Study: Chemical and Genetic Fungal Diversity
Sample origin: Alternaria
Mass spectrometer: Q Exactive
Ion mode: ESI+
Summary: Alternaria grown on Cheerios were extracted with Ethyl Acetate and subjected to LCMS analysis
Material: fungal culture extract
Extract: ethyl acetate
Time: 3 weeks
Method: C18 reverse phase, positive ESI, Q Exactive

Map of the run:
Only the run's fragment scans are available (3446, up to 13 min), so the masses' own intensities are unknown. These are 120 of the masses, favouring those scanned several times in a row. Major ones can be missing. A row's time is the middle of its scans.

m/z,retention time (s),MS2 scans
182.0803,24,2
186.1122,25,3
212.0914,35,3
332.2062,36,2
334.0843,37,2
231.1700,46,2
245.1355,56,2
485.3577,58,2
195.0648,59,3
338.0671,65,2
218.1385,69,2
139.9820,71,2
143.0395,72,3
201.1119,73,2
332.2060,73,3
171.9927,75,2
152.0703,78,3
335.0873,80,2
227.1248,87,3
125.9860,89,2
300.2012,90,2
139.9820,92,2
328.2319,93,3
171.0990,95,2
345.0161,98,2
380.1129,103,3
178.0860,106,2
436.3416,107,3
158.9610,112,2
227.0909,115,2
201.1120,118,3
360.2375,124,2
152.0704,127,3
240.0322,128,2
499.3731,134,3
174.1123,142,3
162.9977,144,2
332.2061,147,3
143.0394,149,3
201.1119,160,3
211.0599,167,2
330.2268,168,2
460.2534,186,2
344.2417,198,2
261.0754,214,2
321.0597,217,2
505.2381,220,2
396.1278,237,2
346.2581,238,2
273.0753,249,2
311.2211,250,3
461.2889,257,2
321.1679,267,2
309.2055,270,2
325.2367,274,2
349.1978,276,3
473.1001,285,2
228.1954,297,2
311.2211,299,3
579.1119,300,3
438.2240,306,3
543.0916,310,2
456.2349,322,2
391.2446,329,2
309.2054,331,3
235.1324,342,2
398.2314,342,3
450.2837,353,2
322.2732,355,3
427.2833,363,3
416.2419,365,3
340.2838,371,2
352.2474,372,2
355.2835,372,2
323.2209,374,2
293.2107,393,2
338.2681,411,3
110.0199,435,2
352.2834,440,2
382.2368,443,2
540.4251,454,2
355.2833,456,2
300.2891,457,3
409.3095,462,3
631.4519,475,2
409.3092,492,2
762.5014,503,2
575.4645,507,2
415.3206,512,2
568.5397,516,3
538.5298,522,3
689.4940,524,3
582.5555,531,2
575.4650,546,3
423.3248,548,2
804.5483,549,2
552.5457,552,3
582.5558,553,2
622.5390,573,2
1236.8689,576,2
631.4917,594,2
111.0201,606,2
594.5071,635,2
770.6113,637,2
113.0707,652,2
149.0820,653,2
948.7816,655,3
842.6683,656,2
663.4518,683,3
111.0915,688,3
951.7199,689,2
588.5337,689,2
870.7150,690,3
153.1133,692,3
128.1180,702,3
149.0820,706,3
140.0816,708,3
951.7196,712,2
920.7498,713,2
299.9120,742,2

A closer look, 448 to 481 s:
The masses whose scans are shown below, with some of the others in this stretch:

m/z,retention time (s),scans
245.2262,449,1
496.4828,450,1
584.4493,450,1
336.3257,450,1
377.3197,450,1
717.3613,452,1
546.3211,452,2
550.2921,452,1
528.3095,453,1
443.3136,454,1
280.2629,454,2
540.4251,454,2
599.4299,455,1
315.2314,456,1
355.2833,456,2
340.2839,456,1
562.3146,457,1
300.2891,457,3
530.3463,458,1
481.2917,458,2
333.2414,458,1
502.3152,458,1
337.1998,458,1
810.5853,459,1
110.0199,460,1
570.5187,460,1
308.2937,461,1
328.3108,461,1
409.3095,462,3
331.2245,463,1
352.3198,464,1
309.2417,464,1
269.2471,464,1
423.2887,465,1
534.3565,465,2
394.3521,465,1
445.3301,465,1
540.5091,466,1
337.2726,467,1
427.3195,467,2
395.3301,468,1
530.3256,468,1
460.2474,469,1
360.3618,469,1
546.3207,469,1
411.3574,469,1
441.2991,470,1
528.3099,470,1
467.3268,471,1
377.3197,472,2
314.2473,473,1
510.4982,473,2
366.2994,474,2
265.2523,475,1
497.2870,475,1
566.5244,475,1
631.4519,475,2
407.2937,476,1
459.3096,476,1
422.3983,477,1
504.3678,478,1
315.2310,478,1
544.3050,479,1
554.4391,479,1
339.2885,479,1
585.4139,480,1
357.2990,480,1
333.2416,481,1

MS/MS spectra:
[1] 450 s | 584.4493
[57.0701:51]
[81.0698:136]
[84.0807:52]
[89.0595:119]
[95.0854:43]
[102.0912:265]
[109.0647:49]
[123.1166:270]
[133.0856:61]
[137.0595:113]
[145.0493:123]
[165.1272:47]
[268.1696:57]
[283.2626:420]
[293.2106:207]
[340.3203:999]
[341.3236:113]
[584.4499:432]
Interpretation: Ion C33H62NO7+, likely [M+H]+ of C33H61NO7; structure open. Estimated probability 0.90.
Candidates for C33H61NO7 [M+H]+, with the chance of each:
  CCCCCCCCCCCCCCCC(=O)OCCN1C(C)(C)CC(OC(=O)CCC(=O)OCCO)CC1(C)C (in silico): 19%
  something else: 81%
Peak formulas, by exact mass:
  584.4499 = precursor
  340.3203 = C21H42NO2+
  293.2106 = C18H29O3+
  283.2626 = C18H35O2+
  268.1696 = C18H22NO+
  165.1272 = C11H17O+
  145.0493 = C6H9O4+
  137.0595 = C8H9O2+
  123.1166 = C9H15+
  109.0647 = C7H9O+
  102.0912 = C5H12NO+
  95.0854 = C7H11+
  84.0807 = C5H10N+
  81.0698 = C6H9+
  57.0701 = C4H9+

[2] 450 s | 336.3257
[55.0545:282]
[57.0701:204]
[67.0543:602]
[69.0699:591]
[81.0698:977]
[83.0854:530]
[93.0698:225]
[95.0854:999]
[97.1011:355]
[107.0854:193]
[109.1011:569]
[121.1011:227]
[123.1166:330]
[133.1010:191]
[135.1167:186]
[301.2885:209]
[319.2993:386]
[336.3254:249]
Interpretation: Composition C22H42NO+; not identified further. Estimated probability 0.99.
Peak formulas, by exact mass:
  336.3254 = precursor
  319.2993 = C22H39O+ (NH3 lost)
  301.2885 = C22H37+ (H2O + NH3 lost)
  135.1167 = C10H15+
  133.1010 = C10H13+
  123.1166 = C9H15+
  109.1011 = C8H13+
  107.0854 = C8H11+
  97.1011 = C7H13+
  95.0854 = C7H11+
  93.0698 = C7H9+
  83.0854 = C6H11+
  81.0698 = C6H9+
  69.0699 = C5H9+
  67.0543 = C5H7+
  57.0701 = C4H9+
  55.0545 = C4H7+

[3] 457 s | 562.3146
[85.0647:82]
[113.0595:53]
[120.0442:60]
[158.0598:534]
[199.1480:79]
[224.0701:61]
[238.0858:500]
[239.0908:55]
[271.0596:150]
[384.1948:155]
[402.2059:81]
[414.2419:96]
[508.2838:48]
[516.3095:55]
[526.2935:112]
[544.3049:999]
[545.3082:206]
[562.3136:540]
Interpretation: Tentative composition C34H44NO6+. Estimated probability 0.78.
Peak formulas, by exact mass:
  562.3136 = precursor
  544.3049 = C34H42NO5+ (H2O lost)
  526.2935 = C34H40NO4+ (2 H2O lost)
  516.3095 = C33H42NO4+ (CH2O2 lost)
  508.2838 = C34H38NO3+ (3 H2O lost)
  414.2419 = C28H32NO2+
  402.2059 = C26H28NO3+
  384.1948 = C26H26NO2+
  271.0596 = C15H11O5+
  238.0858 = C15H12NO2+
  224.0701 = C14H10NO2+
  199.1480 = C15H19+
  158.0598 = C10H8NO+
  120.0442 = C7H6NO+
  113.0595 = C6H9O2+
  85.0647 = C5H9O+

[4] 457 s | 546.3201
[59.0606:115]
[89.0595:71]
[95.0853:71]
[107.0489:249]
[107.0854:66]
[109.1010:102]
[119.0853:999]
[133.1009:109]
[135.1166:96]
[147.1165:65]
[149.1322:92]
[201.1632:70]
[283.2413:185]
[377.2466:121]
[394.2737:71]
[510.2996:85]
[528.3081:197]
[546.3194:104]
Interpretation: Composition C34H44NO5+; not identified further. Estimated probability 0.93.
Peak formulas, by exact mass:
  546.3194 = precursor
  510.2996 = C34H40NO3+ (2 H2O lost)
  394.2737 = C26H36NO2+
  377.2466 = C26H33O2+
  283.2413 = C21H31+
  201.1632 = C15H21+
  149.1322 = C11H17+
  147.1165 = C11H15+
  135.1166 = C10H15+
  133.1009 = C10H13+
  119.0853 = C9H11+
  109.1010 = C8H13+
  107.0854 = C8H11+
  107.0489 = C7H7O+
  95.0853 = C7H11+

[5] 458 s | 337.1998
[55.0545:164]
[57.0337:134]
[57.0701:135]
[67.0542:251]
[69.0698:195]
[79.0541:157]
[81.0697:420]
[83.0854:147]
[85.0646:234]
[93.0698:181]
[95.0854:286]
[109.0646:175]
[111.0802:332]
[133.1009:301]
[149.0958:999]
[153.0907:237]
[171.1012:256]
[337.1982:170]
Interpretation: Ion C19H29O5+, likely [M+H]+ of C19H28O5; structure open. Estimated probability 0.93.
Peak formulas, by exact mass:
  337.1982 = precursor
  171.1012 = C9H15O3+
  153.0907 = C9H13O2+
  149.0958 = C10H13O+
  133.1009 = C10H13+
  111.0802 = C7H11O+
  109.0646 = C7H9O+
  95.0854 = C7H11+
  93.0698 = C7H9+
  85.0646 = C5H9O+
  83.0854 = C6H11+
  81.0697 = C6H9+
  79.0541 = C6H7+
  69.0698 = C5H9+
  67.0542 = C5H7+
  57.0701 = C4H9+
  57.0337 = C3H5O+
  55.0545 = C4H7+

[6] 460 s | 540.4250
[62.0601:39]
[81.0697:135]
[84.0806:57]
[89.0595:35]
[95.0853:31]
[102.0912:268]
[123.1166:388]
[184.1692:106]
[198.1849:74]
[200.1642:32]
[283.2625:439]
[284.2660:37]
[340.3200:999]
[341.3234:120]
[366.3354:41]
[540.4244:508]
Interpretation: Ion C31H58NO6+, likely [M+H]+ of C31H57NO6; structure open. Estimated probability 0.94.
Candidates for C31H57NO6 [M+H]+, with the chance of each:
  CCCCCCCCCCCCCCCC(=O)OCCN1C(C)(C)CC(OC(=O)CCC(=O)O)CC1(C)C (in silico): 23%
  something else: 77%
Peak formulas, by exact mass:
  540.4244 = precursor
  366.3354 = C23H44NO2+
  340.3200 = C21H42NO2+
  283.2625 = C18H35O2+
  198.1849 = C12H24NO+
  184.1692 = C11H22NO+
  123.1166 = C9H15+
  102.0912 = C5H12NO+
  84.0806 = C5H10N+
  81.0697 = C6H9+

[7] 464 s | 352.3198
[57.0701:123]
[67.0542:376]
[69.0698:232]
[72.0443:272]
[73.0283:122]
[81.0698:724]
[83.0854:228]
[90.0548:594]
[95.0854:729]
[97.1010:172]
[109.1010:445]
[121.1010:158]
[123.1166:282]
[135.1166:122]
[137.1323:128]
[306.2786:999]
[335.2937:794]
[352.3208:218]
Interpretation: Composition C22H42NO2+; not identified further. Estimated probability 0.92.
Peak formulas, by exact mass:
  352.3208 = precursor
  335.2937 = C22H39O2+ (NH3 lost)
  306.2786 = C20H36NO+ (C2H6O lost)
  137.1323 = C10H17+
  135.1166 = C10H15+
  123.1166 = C9H15+
  109.1010 = C8H13+
  97.1010 = C7H13+
  95.0854 = C7H11+
  90.0548 = C3H8NO2+
  83.0854 = C6H11+
  81.0698 = C6H9+
  73.0283 = C3H5O2+
  72.0443 = C3H6NO+
  69.0698 = C5H9+
  67.0542 = C5H7+
  57.0701 = C4H9+

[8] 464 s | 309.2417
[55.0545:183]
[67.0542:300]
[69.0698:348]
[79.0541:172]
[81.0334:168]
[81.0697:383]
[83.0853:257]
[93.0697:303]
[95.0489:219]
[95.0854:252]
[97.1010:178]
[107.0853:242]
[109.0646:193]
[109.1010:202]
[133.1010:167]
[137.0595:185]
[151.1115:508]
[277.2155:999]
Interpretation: Composition C19H33O3+; not identified further. Estimated probability 1.00. Likely class: Fatty Acyls.
Peak formulas, by exact mass:
  277.2155 = C18H29O2+ (CH4O lost)
  151.1115 = C10H15O+
  137.0595 = C8H9O2+
  133.1010 = C10H13+
  109.1010 = C8H13+
  109.0646 = C7H9O+
  107.0853 = C8H11+
  97.1010 = C7H13+
  95.0854 = C7H11+
  95.0489 = C6H7O+
  93.0697 = C7H9+
  83.0853 = C6H11+
  81.0697 = C6H9+
  81.0334 = C5H5O+
  79.0541 = C6H7+
  69.0698 = C5H9+
  67.0542 = C5H7+
  55.0545 = C4H7+

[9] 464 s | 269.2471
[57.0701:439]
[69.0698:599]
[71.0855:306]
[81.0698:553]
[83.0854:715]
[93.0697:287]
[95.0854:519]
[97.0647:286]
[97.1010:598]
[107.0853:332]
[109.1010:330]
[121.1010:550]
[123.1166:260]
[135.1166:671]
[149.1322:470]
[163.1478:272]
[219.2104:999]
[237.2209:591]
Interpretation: Composition C17H33O2+; not identified further. Estimated probability 1.00.
Candidates for C17H34O3 [M+H-H2O]+, with the chance of each:
  methyl 7-hydroxyhexadecanoate, CCCCCCCCCC(O)CCCCCC(=O)OC: 7%
  methyl 10-hydroxyhexadecanoate, CCCCCCC(O)CCCCCCCCC(=O)OC: 7%
  methyl 8-hydroxyhexadecanoate, CCCCCCCCC(O)CCCCCCC(=O)OC: 6%
  methyl 6-hydroxyhexadecanoate, CCCCCCCCCCC(O)CCCCC(=O)OC: 5%
  methyl 9-hydroxyhexadecanoate, CCCCCCCC(O)CCCCCCCC(=O)OC: 3%
  something else: 72%
Peak formulas, by exact mass:
  237.2209 = C16H29O+ (CH4O lost)
  219.2104 = C16H27+
  135.1166 = C10H15+
  123.1166 = C9H15+
  109.1010 = C8H13+
  107.0853 = C8H11+
  97.1010 = C7H13+
  97.0647 = C6H9O+
  95.0854 = C7H11+
  93.0697 = C7H9+
  83.0854 = C6H11+
  81.0698 = C6H9+
  71.0855 = C5H11+
  69.0698 = C5H9+
  57.0701 = C4H9+

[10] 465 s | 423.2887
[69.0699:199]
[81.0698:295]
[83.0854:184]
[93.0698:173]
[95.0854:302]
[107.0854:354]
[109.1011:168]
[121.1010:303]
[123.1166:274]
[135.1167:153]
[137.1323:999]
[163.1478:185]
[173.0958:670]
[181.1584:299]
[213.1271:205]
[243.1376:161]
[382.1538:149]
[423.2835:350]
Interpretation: Tentative composition C28H39O3+. Estimated probability 0.81.
Peak formulas, by exact mass:
  243.1376 = C16H19O2+
  213.1271 = C15H17O+
  181.1584 = C12H21O+
  173.0958 = C12H13O+
  163.1478 = C12H19+
  137.1323 = C10H17+
  135.1167 = C10H15+
  123.1166 = C9H15+
  109.1011 = C8H13+
  107.0854 = C8H11+
  95.0854 = C7H11+
  93.0698 = C7H9+
  83.0854 = C6H11+
  81.0698 = C6H9+
  69.0699 = C5H9+

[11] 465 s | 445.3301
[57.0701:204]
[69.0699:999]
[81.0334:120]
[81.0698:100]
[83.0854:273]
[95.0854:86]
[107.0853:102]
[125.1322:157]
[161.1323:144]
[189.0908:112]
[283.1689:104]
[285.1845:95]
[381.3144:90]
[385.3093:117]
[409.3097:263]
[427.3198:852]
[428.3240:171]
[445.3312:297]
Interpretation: Composition C28H45O4+; not identified further. Estimated probability 1.00.
Peak formulas, by exact mass:
  445.3312 = precursor
  427.3198 = C28H43O3+ (H2O lost)
  409.3097 = C28H41O2+ (2 H2O lost)
  385.3093 = C26H41O2+ (C2H4O2 lost)
  381.3144 = C27H41O+ (CH2O2 + H2O lost)
  285.1845 = C19H25O2+
  189.0908 = C12H13O2+
  161.1323 = C12H17+
  125.1322 = C9H17+
  107.0853 = C8H11+
  95.0854 = C7H11+
  83.0854 = C6H11+
  81.0698 = C6H9+
  81.0334 = C5H5O+
  69.0699 = C5H9+
  57.0701 = C4H9+

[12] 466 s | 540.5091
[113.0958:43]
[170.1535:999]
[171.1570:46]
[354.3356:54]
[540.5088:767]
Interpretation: Tentative composition C32H66N3O3+. Estimated probability 0.61.
Peak formulas, by exact mass:
  540.5088 = precursor
  354.3356 = C22H44NO2+
  170.1535 = C10H20NO+
  113.0958 = C7H13O+

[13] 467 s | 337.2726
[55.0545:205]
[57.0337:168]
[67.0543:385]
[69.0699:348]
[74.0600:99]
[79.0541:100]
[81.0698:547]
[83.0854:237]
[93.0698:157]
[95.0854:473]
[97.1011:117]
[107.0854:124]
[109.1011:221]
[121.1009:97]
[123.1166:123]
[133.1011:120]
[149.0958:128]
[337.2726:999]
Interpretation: Composition C21H37O3+; not identified further. Estimated probability 1.00.
Peak formulas, by exact mass:
  337.2726 = precursor
  149.0958 = C10H13O+
  133.1011 = C10H13+
  123.1166 = C9H15+
  109.1011 = C8H13+
  107.0854 = C8H11+
  97.1011 = C7H13+
  95.0854 = C7H11+
  93.0698 = C7H9+
  83.0854 = C6H11+
  81.0698 = C6H9+
  79.0541 = C6H7+
  69.0699 = C5H9+
  67.0543 = C5H7+
  57.0337 = C3H5O+
  55.0545 = C4H7+

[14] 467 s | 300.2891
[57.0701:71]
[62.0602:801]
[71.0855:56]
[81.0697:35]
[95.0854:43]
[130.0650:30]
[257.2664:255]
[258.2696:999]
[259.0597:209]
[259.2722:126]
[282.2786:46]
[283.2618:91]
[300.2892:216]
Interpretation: NAE 16:0, C18H37NO2, [M+H]+; N-acylethanolamine by its class-specific fragments.
Peak formulas, by exact mass:
  300.2892 = precursor
  283.2618 = C18H35O2+ (NH3 lost)
  282.2786 = C18H36NO+ (H2O lost)
  95.0854 = C7H11+
  71.0855 = C5H11+
  62.0602 = C2H8NO+
  57.0701 = C4H9+

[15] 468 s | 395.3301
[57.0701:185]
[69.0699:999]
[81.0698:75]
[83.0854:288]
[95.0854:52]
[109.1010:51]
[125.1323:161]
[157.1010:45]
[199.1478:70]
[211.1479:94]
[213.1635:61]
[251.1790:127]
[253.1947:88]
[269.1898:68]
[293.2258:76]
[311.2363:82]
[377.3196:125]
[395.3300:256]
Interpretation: Composition C28H43O+; not identified further. Estimated probability 1.00.
Peak formulas, by exact mass:
  395.3300 = precursor
  377.3196 = C28H41+ (H2O lost)
  311.2363 = C22H31O+ (C6H12 lost)
  293.2258 = C22H29+
  269.1898 = C19H25O+
  253.1947 = C19H25+
  251.1790 = C19H23+
  213.1635 = C16H21+
  211.1479 = C16H19+
  199.1478 = C15H19+
  157.1010 = C12H13+
  125.1323 = C9H17+
  109.1010 = C8H13+
  95.0854 = C7H11+
  83.0854 = C6H11+
  81.0698 = C6H9+
  69.0699 = C5H9+
  57.0701 = C4H9+

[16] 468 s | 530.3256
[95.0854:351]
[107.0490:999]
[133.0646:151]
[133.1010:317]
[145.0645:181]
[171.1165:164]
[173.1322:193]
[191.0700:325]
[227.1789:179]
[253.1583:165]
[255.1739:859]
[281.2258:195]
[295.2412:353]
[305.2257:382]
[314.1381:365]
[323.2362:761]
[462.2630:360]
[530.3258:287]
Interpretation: Composition C34H44NO4+; not identified further. Estimated probability 0.98.
Peak formulas, by exact mass:
  530.3258 = precursor
  462.2630 = C29H36NO4+ (C5H8 lost)
  323.2362 = C23H31O+
  314.1381 = C18H20NO4+
  305.2257 = C23H29+
  295.2412 = C22H31+
  281.2258 = C21H29+
  255.1739 = C18H23O+
  253.1583 = C18H21O+
  227.1789 = C17H23+
  191.0700 = C11H11O3+
  173.1322 = C13H17+
  171.1165 = C13H15+
  145.0645 = C10H9O+
  133.1010 = C10H13+
  133.0646 = C9H9O+
  107.0490 = C7H7O+
  95.0854 = C7H11+

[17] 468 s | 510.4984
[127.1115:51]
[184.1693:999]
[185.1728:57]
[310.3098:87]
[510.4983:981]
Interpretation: Ion C31H64N3O2+, likely [M+H]+ of C31H63N3O2; structure open. Estimated probability 0.98.
Candidates for C31H63N3O2 [M+H]+, with the chance of each:
  CCCCCCCCCCCCCCCC(=O)NCCCCNCCCNC(=O)CCCCCCC (in silico): 20%
  something else: 80%
Peak formulas, by exact mass:
  510.4983 = precursor
  310.3098 = C20H40NO+
  184.1693 = C11H22NO+
  127.1115 = C8H15O+

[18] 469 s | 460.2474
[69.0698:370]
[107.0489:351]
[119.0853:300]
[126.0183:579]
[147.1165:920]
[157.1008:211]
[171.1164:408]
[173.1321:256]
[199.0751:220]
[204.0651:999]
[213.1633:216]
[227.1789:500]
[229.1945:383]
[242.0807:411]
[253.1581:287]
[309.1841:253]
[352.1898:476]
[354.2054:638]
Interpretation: Composition C29H34NO4+; not identified further. Estimated probability 0.93.
Peak formulas, by exact mass:
  354.2054 = C22H28NO3+
  352.1898 = C22H26NO3+
  309.1841 = C21H25O2+
  253.1581 = C18H21O+
  242.0807 = C14H12NO3+
  229.1945 = C17H25+
  227.1789 = C17H23+
  213.1633 = C16H21+
  204.0651 = C11H10NO3+
  199.0751 = C13H11O2+
  173.1321 = C13H17+
  171.1164 = C13H15+
  157.1008 = C12H13+
  147.1165 = C11H15+
  126.0183 = C5H4NO3+
  119.0853 = C9H11+
  107.0489 = C7H7O+
  69.0698 = C5H9+

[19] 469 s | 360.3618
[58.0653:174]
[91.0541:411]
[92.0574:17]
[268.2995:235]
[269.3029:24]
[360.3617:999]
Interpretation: [M]+ of C25H46N: Cetalkonium, CCCCCCCCCCCCCCCC[N+](C)(C)Cc1ccccc1, or an isomer much like it. Estimated probability 0.97.
Peak formulas, by exact mass:
  360.3617 = precursor
  268.2995 = C18H38N+ (C7H8 lost)
  91.0541 = C7H7+
  58.0653 = C3H8N+

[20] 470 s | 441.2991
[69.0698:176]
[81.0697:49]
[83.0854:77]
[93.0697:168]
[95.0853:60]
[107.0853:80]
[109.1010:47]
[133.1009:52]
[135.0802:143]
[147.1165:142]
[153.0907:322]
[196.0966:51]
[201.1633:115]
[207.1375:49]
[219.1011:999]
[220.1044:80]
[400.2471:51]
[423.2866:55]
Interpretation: Tentative composition C28H41O4+. Estimated probability 0.87.
Peak formulas, by exact mass:
  219.1011 = C13H15O3+
  207.1375 = C13H19O2+
  201.1633 = C15H21+
  153.0907 = C9H13O2+
  147.1165 = C11H15+
  135.0802 = C9H11O+
  133.1009 = C10H13+
  109.1010 = C8H13+
  107.0853 = C8H11+
  95.0853 = C7H11+
  93.0697 = C7H9+
  83.0854 = C6H11+
  81.0697 = C6H9+
  69.0698 = C5H9+

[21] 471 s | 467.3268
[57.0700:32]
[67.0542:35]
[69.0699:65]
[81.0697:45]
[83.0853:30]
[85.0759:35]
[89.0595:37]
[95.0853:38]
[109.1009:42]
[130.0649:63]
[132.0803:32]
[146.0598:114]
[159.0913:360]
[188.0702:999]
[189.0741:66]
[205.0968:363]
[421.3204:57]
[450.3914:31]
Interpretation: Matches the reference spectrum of FA 18:2 amide of tryptophan: C29H42N2O3, ion [M+H]+.
Peak formulas, by exact mass:
  421.3204 = C28H41N2O+ (CH2O2 lost)
  205.0968 = C11H13N2O2+
  188.0702 = C11H10NO2+
  159.0913 = C10H11N2+
  146.0598 = C9H8NO+
  132.0803 = C9H10N+
  130.0649 = C9H8N+
  109.1009 = C8H13+
  95.0853 = C7H11+
  83.0853 = C6H11+
  81.0697 = C6H9+

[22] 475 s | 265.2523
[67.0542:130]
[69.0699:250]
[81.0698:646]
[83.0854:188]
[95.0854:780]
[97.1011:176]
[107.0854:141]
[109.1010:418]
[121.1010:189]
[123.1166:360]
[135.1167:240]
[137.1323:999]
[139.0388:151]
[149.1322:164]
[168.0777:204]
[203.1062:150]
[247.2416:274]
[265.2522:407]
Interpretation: Composition C18H33O+; not identified further. Estimated probability 1.00.
Peak formulas, by exact mass:
  265.2522 = precursor
  247.2416 = C18H31+ (H2O lost)
  149.1322 = C11H17+
  137.1323 = C10H17+
  135.1167 = C10H15+
  123.1166 = C9H15+
  109.1010 = C8H13+
  107.0854 = C8H11+
  97.1011 = C7H13+
  95.0854 = C7H11+
  83.0854 = C6H11+
  81.0698 = C6H9+
  69.0699 = C5H9+
  67.0542 = C5H7+

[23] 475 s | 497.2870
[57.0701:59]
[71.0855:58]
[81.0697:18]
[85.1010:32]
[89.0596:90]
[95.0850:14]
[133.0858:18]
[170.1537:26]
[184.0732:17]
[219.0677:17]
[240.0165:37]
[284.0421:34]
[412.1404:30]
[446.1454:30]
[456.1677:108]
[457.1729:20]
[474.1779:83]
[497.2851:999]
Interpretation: Tentative composition C28H42NaO6+. Another ion of the same compound would help confirm this.

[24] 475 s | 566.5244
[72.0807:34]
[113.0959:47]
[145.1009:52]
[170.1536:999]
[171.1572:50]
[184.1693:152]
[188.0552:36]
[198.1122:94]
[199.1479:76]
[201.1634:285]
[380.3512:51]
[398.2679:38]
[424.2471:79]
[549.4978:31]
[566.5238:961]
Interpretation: Ion C34H68N3O3+, likely [M+H]+ of C34H67N3O3; structure open. Estimated probability 0.84. Likely class: Fatty Acyls.
Peak formulas, by exact mass:
  566.5238 = precursor
  380.3512 = C24H46NO2+
  201.1634 = C15H21+
  199.1479 = C15H19+
  198.1122 = C10H16NO3+
  184.1693 = C11H22NO+
  170.1536 = C10H20NO+
  145.1009 = C11H13+
  113.0959 = C7H13O+

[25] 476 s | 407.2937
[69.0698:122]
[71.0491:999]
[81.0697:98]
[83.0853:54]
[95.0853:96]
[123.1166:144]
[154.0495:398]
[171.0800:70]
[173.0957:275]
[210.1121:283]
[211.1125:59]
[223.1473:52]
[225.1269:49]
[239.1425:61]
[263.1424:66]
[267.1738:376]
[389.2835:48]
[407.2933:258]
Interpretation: Composition C28H39O2+; not identified further. Estimated probability 0.96. Likely class: Steroids and steroid derivatives. This scan alone may not settle the call.
Peak formulas, by exact mass:
  407.2933 = precursor
  389.2835 = C28H37O+ (H2O lost)
  267.1738 = C19H23O+
  263.1424 = C19H19O+
  239.1425 = C17H19O+
  225.1269 = C16H17O+
  223.1473 = C17H19+
  173.0957 = C12H13O+
  171.0800 = C12H11O+
  123.1166 = C9H15+
  95.0853 = C7H11+
  83.0853 = C6H11+
  81.0697 = C6H9+
  71.0491 = C4H7O+
  69.0698 = C5H9+

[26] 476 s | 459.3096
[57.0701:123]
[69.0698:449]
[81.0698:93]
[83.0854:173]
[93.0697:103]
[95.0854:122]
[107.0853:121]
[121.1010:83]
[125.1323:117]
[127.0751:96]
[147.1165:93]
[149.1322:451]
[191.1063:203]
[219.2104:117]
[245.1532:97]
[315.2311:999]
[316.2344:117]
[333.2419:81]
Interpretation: Composition C28H43O5+; not identified further. Estimated probability 0.98.
Peak formulas, by exact mass:
  333.2419 = C21H33O3+
  315.2311 = C21H31O2+
  245.1532 = C16H21O2+
  219.2104 = C16H27+
  191.1063 = C12H15O2+
  149.1322 = C11H17+
  147.1165 = C11H15+
  127.0751 = C7H11O2+
  125.1323 = C9H17+
  107.0853 = C8H11+
  95.0854 = C7H11+
  93.0697 = C7H9+
  83.0854 = C6H11+
  81.0698 = C6H9+
  69.0698 = C5H9+
  57.0701 = C4H9+

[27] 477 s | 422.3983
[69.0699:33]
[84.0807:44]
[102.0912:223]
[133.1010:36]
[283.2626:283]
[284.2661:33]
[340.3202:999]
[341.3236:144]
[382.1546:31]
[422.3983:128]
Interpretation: Composition C27H52NO2+; not identified further. Estimated probability 0.96.
Peak formulas, by exact mass:
  422.3983 = precursor
  340.3202 = C21H42NO2+ (C6H10 lost)
  283.2626 = C18H35O2+
  102.0912 = C5H12NO+
  84.0807 = C5H10N+

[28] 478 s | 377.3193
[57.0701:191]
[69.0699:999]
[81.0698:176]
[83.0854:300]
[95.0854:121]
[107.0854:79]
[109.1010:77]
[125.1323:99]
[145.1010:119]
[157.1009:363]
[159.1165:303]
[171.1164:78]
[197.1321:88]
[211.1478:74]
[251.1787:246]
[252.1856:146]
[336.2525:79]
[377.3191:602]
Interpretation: Composition C28H41+; not identified further. Estimated probability 1.00. Likely class: Steroids and steroid derivatives.
Peak formulas, by exact mass:
  377.3191 = precursor
  251.1787 = C19H23+
  211.1478 = C16H19+
  197.1321 = C15H17+
  171.1164 = C13H15+
  159.1165 = C12H15+
  157.1009 = C12H13+
  145.1010 = C11H13+
  125.1323 = C9H17+
  109.1010 = C8H13+
  107.0854 = C8H11+
  95.0854 = C7H11+
  83.0854 = C6H11+
  81.0698 = C6H9+
  69.0699 = C5H9+
  57.0701 = C4H9+

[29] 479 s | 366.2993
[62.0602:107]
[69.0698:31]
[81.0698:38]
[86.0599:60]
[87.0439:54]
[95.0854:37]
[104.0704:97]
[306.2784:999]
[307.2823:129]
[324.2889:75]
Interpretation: Ion C22H40NO3+, likely [M+H]+ of C22H39NO3; structure open. Estimated probability 0.84.
Candidates for C22H39NO3 [M+H]+, with the chance of each:
  CCCCCC=CCC=CCCCCCCCC(=O)NCCOC(C)=O (in silico): 22%
  something else: 78%
Peak formulas, by exact mass:
  324.2889 = C20H38NO2+ (C2H2O lost)
  306.2784 = C20H36NO+ (C2H4O2 lost)
  104.0704 = C4H10NO2+
  87.0439 = C4H7O2+
  86.0599 = C4H8NO+
  62.0602 = C2H8NO+

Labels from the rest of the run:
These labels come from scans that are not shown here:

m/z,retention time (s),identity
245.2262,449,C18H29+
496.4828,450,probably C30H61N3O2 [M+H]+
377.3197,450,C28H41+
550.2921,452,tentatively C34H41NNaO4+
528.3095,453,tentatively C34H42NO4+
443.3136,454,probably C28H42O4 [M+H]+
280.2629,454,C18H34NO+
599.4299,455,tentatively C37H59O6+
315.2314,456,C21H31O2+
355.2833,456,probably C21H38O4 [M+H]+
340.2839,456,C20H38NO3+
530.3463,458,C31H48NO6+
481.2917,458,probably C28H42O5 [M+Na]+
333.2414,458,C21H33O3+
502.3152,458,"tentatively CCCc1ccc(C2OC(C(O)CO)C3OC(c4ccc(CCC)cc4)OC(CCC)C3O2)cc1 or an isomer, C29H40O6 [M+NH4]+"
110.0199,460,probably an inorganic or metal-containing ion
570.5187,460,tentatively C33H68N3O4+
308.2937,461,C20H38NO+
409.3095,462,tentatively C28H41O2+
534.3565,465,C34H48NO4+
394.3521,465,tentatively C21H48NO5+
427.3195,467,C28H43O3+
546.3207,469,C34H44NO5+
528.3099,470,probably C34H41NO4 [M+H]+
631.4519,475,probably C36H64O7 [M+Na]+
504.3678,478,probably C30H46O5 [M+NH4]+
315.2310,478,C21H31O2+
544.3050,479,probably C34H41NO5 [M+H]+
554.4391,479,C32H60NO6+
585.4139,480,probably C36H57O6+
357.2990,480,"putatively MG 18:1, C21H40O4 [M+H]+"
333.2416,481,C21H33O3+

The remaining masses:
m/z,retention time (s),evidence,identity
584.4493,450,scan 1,probably C33H61NO7 [M+H]+
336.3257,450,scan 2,C22H42NO+
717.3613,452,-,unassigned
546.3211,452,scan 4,C34H44NO5+
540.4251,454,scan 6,probably C31H57NO6 [M+H]+
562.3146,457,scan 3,tentatively C34H44NO6+
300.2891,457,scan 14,"NAE 16:0, C18H37NO2 [M+H]+"
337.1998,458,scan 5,probably C19H28O5 [M+H]+
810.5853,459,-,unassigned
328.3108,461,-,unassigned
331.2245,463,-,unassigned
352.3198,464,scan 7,C22H42NO2+
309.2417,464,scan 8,C19H33O3+
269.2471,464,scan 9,C17H33O2+
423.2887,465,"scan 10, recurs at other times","tentatively C28H39O3+ (perhaps background, or a peak's tail)"
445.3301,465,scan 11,C28H45O4+
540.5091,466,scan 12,tentatively C32H66N3O3+
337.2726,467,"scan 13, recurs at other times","C21H37O3+ (perhaps background, or a peak's tail)"
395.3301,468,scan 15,C28H43O+
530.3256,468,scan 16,C34H44NO4+
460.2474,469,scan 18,C29H34NO4+
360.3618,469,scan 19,"Cetalkonium or an isomer, C25H46N [M]+, usually a lab contaminant"
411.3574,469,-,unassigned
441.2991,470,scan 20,tentatively C28H41O4+
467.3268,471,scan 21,"putatively FA 18:2 amide of tryptophan, C29H42N2O3 [M+H]+"
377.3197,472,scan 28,C28H41+
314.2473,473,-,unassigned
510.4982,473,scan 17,probably C31H63N3O2 [M+H]+
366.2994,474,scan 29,probably C22H39NO3 [M+H]+
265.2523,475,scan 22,C18H33O+
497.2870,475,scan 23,tentatively C28H42NaO6+
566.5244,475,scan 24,probably C34H67N3O3 [M+H]+
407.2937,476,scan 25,probably C28H39O2+
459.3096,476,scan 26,C28H43O5+
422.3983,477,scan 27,C27H52NO2+
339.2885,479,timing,probably [M+H-H2O]+ of the molecule that gives 357.2990 (putatively MG 18:1)

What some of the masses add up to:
- At 480 s, 2 masses probably come from one molecule, putatively MG 18:1 (C21H40O4): 357.2990 [M+H]+ and 339.2885 [M+H-H2O]+.